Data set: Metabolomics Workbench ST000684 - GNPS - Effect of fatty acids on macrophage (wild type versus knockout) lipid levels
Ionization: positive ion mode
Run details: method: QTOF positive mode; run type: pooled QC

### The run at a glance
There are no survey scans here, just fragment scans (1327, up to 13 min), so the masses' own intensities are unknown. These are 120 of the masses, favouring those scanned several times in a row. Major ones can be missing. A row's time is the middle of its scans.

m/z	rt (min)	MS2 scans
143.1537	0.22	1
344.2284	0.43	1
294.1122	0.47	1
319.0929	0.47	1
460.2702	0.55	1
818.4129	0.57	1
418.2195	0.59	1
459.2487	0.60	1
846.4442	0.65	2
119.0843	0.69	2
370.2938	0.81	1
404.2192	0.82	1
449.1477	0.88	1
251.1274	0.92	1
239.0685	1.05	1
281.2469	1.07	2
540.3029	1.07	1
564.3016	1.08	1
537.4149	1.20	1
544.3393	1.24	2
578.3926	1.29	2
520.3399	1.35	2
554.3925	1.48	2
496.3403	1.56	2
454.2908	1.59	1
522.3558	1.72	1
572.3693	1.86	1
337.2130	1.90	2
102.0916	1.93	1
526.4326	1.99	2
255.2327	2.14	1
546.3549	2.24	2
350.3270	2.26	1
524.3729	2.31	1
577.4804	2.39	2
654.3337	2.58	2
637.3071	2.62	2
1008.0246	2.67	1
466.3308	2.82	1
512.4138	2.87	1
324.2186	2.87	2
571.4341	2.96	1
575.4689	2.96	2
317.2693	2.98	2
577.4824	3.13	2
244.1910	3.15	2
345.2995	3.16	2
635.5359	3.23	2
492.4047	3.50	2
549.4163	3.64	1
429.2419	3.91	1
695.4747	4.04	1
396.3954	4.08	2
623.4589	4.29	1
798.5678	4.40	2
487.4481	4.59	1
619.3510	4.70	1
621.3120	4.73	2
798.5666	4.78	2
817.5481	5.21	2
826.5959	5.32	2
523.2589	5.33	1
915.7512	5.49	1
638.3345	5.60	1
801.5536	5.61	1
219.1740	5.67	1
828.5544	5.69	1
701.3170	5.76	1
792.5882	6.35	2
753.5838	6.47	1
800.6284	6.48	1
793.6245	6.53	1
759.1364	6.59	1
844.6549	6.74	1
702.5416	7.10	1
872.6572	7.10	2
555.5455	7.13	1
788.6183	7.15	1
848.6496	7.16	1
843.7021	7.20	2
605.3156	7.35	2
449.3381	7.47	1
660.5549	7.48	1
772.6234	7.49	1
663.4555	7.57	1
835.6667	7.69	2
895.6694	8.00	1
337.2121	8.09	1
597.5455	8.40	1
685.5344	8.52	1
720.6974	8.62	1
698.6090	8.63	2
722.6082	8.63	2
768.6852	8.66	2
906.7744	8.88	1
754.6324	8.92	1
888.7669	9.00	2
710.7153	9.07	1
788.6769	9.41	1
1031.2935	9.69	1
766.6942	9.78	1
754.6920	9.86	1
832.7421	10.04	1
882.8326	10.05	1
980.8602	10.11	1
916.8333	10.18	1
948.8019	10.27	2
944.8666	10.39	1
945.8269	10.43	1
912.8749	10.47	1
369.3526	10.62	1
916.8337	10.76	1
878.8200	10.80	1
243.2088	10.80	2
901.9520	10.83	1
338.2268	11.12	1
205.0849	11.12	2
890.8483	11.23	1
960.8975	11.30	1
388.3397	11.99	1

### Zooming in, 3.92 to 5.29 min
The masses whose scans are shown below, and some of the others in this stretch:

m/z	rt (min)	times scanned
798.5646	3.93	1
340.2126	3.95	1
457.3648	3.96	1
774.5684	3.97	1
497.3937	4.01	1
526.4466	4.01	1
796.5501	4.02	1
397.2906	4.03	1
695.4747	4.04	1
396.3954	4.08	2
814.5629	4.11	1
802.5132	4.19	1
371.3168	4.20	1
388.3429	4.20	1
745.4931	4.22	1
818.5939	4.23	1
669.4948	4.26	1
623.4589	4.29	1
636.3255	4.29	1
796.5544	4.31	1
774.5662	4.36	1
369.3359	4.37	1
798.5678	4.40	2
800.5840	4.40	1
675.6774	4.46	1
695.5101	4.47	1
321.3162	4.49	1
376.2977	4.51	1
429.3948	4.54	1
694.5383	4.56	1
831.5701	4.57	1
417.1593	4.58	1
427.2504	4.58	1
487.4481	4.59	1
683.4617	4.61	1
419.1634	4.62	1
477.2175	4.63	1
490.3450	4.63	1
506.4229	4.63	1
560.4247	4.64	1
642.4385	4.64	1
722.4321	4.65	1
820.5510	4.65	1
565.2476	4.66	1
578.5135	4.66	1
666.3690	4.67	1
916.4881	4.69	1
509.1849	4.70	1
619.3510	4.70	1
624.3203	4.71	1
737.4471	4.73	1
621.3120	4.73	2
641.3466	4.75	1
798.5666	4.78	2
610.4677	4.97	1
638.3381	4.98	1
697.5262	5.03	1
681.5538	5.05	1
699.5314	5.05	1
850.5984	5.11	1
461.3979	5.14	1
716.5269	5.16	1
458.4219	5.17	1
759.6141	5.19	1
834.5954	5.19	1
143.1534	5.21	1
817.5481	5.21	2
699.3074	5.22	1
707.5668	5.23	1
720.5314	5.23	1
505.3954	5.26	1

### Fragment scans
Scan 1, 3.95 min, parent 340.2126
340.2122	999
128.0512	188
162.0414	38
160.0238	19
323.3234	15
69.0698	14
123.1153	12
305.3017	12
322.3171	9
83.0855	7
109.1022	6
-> Best ion formula, uncertain: C18H30NO5+. The call may need more than this one scan.

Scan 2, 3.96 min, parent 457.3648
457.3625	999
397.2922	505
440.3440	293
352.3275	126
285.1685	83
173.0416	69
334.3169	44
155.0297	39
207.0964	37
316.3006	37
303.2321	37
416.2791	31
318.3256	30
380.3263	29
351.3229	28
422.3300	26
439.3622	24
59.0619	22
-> Best ion formula, uncertain: C28H50NaO3+. Another ion of the same compound would help confirm this.

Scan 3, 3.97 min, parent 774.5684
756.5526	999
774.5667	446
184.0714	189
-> A weak lead: PC 34:2;O, C42H80NO9P, [M+H]+. This scan alone may not settle the call.
Assigned peaks: 756.5526 C42H79NO8P+ (loss of H2O); 774.5667 precursor

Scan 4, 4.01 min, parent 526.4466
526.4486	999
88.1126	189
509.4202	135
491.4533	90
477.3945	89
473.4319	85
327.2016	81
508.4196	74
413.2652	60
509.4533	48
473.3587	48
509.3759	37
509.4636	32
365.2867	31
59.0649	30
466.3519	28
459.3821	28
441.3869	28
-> Losses from the precursor: NH3 to 509.4202. Small ions: 88.1126 C5H14N+.

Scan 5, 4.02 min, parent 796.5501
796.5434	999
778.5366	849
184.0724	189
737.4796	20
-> Appears at about the same time as scan 3, and the two masses fit one molecule, C42H80NO9P, as [M+H]+ there and [M+Na]+ here. Without that clue: Best ion formula, uncertain: C44H79NO9P+.
Assigned peaks: 184.0724 C5H15NO4P+; 778.5366 C44H77NO8P+ (loss of H2O); 796.5434 precursor

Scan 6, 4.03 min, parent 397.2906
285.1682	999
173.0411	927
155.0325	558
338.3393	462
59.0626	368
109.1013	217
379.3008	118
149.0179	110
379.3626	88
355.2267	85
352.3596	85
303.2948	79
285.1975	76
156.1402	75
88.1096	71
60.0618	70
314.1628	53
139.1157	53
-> Small ions: 109.1013 C8H13+.

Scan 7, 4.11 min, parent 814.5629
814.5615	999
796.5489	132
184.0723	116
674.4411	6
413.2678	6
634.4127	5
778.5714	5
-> Best ion formula, uncertain: C44H81NO10P+. Class: Glycerophospholipids.
Assigned peaks: 184.0723 C5H15NO4P+; 674.4411 C35H65NO9P+ (loss of C9H16O); 796.5489 C44H79NO9P+ (loss of H2O); 814.5615 precursor

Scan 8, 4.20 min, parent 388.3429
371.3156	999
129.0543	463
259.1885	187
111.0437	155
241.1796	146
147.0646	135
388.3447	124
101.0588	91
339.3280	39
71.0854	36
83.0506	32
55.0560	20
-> The ion is C22H46NO4+. Class: Fatty Acyls.
Assigned peaks: 101.0588 C5H9O2+; 111.0437 C6H7O2+; 129.0543 C6H9O3+; 147.0646 C6H11O4+; 259.1885 C14H27O4+ (loss of C8H19N); 371.3156 C22H43O4+ (loss of NH3); 388.3447 precursor

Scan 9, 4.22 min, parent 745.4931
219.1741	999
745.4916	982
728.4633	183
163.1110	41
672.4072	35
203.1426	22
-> [M+NH4]+ of C44H61N3O6; best candidate, uncertain: CC(C)(C)c1cc(Cn2c(=O)n(Cc3cc(C(C)(C)C)c(O)c(C(C)(C)C)c3)c(=O)n(Cc3cc(C(C)(C)C)c(O)c(C(C)(C)C)c3)c2=O)ccc1O. Class: Benzene and substituted derivatives.
Assigned peaks: 163.1110 C11H15O+; 219.1741 C15H23O+; 728.4633 C44H62N3O6+ (loss of NH3); 745.4916 precursor
Ranked candidates for C44H61N3O6 [M+NH4]+: CC(C)(C)c1cc(Cn2c(=O)n(Cc3cc(C(C)(C)C)c(O)c(C(C)(C)C)c3)c(=O)n(Cc3cc(C(C)(C)C)c(O)c(C(C)(C)C)c3)c2=O)ccc1O, p=67%; not listed, p=33%

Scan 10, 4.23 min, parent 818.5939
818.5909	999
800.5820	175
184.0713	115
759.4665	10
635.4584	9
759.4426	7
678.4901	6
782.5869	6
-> Ion C44H85NO10P+, likely [M+H]+ of C44H84NO10P; structure open. Class: Glycerophospholipids. This scan alone may not settle the call.
Assigned peaks: 800.5820 C44H83NO9P+ (loss of H2O); 818.5909 precursor

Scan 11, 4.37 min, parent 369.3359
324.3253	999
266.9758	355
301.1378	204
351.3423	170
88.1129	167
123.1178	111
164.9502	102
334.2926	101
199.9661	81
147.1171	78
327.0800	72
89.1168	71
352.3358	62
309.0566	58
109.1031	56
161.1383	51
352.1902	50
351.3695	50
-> Small ions: 161.1383 C6H17N4O+, 147.1171 C11H15+, 88.1129 C5H14N+.

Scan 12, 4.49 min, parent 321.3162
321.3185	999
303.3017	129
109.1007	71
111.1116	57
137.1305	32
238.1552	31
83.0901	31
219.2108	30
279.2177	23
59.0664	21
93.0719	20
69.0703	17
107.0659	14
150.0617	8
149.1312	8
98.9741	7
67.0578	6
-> Small ions: 109.1007 C8H13+, 69.0703 C5H9+.

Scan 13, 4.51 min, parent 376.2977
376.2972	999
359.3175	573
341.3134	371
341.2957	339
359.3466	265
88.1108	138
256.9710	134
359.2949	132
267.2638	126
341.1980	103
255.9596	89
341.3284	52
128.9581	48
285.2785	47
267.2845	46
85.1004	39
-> The ion is C22H43KNO+. Another ion of the same compound would help confirm this.

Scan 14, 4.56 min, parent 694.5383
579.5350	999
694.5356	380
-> The ion is C37H77NO8P+.

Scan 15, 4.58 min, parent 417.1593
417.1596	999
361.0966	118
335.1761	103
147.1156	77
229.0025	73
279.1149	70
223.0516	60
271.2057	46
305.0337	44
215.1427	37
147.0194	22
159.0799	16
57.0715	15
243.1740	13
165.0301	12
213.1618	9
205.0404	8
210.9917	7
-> [M+H]+ of C19H30O6P2, probably CC(C)(C)c1ccc(OP2OCC3(COP(O)OC3)CO2)c(C(C)(C)C)c1. Class: Benzene and substituted derivatives.
Assigned peaks: 147.0194 C5H8O3P+; 147.1156 C11H15+; 159.0799 C11H11O+; 210.9917 C5H9O5P2+; 215.1427 C15H19O+; 223.0516 C11H12O3P+ (loss of C8H19O3P); 229.0025 C5H11O6P2+ (loss of C14H20); 243.1740 C17H23O+ (loss of C2H8O5P2); 279.1149 C15H20O3P+ (loss of C4H11O3P); 305.0337 C11H15O6P2+ (loss of C8H16); 335.1761 C19H28O3P+ (loss of H3O3P); 361.0966 C15H23O6P2+ (loss of C4H8); 417.1596 precursor
Ranked candidates for C19H30O6P2 [M+H]+: CC(C)(C)c1ccc(OP2OCC3(COP(O)OC3)CO2)c(C(C)(C)C)c1, p=79%; not listed, p=21%

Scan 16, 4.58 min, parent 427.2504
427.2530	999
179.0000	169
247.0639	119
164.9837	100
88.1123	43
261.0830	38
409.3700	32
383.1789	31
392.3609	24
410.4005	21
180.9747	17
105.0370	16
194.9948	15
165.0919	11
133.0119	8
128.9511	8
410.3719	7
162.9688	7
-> Small ions: 165.0919 C10H13O2+, 88.1123 C5H14N+.

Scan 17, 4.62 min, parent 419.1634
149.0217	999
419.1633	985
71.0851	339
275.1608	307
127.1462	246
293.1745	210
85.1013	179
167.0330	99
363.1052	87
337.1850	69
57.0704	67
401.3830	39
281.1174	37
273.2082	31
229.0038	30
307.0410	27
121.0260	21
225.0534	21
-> Small ions: 85.1013 C6H13+, 71.0851 C5H11+, 57.0704 C4H9+.

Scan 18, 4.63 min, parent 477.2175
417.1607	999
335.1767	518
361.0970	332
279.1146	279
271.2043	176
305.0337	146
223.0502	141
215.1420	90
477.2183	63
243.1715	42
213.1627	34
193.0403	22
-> Tentative formulas, best first: C31H29N2O3+ 0.14.

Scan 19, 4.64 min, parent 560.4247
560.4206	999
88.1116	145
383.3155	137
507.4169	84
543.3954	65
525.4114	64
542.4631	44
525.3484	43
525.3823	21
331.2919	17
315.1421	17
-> Losses from the precursor: NH3 to 543.3954. Small ions: 88.1116 C5H14N+.

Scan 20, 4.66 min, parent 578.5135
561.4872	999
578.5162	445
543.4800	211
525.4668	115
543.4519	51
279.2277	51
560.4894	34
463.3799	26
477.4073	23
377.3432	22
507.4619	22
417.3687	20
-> Ion C36H68NO4+, likely [M+NH4]+ of C36H64O4; structure open.
Assigned peaks: 525.4668 C36H61O2+ (loss of 2 H2O + NH3); 543.4800 C36H63O3+ (loss of H2O + NH3); 561.4872 C36H65O4+ (loss of NH3); 578.5162 precursor

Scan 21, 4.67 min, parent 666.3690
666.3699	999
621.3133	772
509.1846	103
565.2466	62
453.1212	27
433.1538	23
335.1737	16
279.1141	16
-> Tentative formulas, best first: C31H56NO14+ 0.26.

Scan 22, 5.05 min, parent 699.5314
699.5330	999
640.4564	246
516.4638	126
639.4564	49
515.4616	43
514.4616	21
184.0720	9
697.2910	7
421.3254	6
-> A weak lead: SM 32:1;O2, C37H75N2O6P, [M+Na]+. What was isolated is the M+2 isotope of that ion.

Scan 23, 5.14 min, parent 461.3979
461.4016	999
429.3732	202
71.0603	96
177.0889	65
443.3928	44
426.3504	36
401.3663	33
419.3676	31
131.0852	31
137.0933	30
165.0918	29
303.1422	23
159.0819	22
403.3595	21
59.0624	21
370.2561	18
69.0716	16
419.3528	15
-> The ion is C30H53O3+. This scan alone may not settle the call.

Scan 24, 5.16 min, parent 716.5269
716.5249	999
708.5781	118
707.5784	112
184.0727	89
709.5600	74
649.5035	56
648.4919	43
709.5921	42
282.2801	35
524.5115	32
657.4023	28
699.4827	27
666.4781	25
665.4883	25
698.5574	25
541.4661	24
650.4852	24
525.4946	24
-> The ion is C39H75NO8P+. This scan alone may not settle the call.

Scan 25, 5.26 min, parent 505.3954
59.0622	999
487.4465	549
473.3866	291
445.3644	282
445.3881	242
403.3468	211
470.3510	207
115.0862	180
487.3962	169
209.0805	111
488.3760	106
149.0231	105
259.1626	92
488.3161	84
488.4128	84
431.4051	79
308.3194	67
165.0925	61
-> Small ions: 115.0862 C5H11N2O+.

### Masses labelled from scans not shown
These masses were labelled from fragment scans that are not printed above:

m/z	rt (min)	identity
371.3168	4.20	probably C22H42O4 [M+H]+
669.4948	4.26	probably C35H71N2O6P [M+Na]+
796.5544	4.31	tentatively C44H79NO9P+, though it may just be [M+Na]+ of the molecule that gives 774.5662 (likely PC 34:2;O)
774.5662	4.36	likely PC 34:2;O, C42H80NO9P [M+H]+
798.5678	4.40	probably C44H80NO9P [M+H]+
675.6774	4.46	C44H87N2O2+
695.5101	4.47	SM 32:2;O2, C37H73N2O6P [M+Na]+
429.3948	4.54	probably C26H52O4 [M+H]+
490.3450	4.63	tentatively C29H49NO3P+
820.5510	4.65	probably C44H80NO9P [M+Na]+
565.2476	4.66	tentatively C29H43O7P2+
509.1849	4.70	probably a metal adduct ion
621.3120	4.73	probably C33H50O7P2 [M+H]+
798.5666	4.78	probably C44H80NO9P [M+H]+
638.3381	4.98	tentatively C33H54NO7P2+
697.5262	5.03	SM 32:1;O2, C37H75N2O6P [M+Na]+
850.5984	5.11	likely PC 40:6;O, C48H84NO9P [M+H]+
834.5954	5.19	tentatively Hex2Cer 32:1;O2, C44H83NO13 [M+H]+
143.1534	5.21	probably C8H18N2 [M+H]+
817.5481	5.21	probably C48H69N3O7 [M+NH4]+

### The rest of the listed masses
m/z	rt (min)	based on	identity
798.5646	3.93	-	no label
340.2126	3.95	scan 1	tentatively C18H30NO5+
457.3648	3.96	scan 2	tentatively C28H50NaO3+
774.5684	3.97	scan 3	tentatively PC 34:2;O, C42H80NO9P [M+H]+
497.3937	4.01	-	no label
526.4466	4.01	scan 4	no label
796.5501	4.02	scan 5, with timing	tentatively C44H79NO9P+, though it may just be [M+Na]+ of the molecule that gives 774.5684 (tentatively PC 34:2;O)
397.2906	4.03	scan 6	no label
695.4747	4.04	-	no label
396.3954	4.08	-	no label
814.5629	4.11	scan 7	tentatively C44H81NO10P+
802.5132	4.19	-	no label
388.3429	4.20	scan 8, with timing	probably [M+NH4]+ of the molecule that gives 371.3168 (C22H42O4)
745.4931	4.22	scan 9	tentatively CC(C)(C)c1cc(Cn2c(=O)n(Cc3cc(C(C)(C)C)c(O)c(C(C)(C)C)c3)c(=O)n(Cc3cc(C(C)(C)C)c(O)c(C(C)(C)C)c3)c2=O)ccc1O, C44H61N3O6 [M+NH4]+, usually a lab contaminant
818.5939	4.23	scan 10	probably C44H84NO10P [M+H]+
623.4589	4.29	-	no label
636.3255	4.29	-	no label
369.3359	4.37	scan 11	no label
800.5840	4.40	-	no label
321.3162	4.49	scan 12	no label
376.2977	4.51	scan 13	probably C22H43KNO+
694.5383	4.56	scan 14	probably C37H77NO8P+
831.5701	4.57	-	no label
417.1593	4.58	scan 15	likely CC(C)(C)c1ccc(OP2OCC3(COP(O)OC3)CO2)c(C(C)(C)C)c1, C19H30O6P2 [M+H]+, usually a lab contaminant
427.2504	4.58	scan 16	no label
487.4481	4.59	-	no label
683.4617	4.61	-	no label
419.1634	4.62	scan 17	no label
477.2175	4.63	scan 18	no label
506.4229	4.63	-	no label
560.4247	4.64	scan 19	no label
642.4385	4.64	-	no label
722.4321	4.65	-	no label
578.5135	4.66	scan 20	probably C36H64O4 [M+NH4]+
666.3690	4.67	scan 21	no label
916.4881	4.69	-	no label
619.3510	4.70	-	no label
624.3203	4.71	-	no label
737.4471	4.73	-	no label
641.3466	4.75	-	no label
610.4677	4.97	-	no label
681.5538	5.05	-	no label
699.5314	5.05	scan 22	perhaps an isotope peak of C37H75N2NaO6P+
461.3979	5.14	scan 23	probably C30H53O3+
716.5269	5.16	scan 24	probably C39H75NO8P+
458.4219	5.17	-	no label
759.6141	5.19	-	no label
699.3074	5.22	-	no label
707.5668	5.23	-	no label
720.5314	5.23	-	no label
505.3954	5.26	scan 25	no label

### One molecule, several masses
- At 4.20 min, 2 masses probably come from one molecule, C22H42O4: 371.3168 [M+H]+ and 388.3429 [M+NH4]+.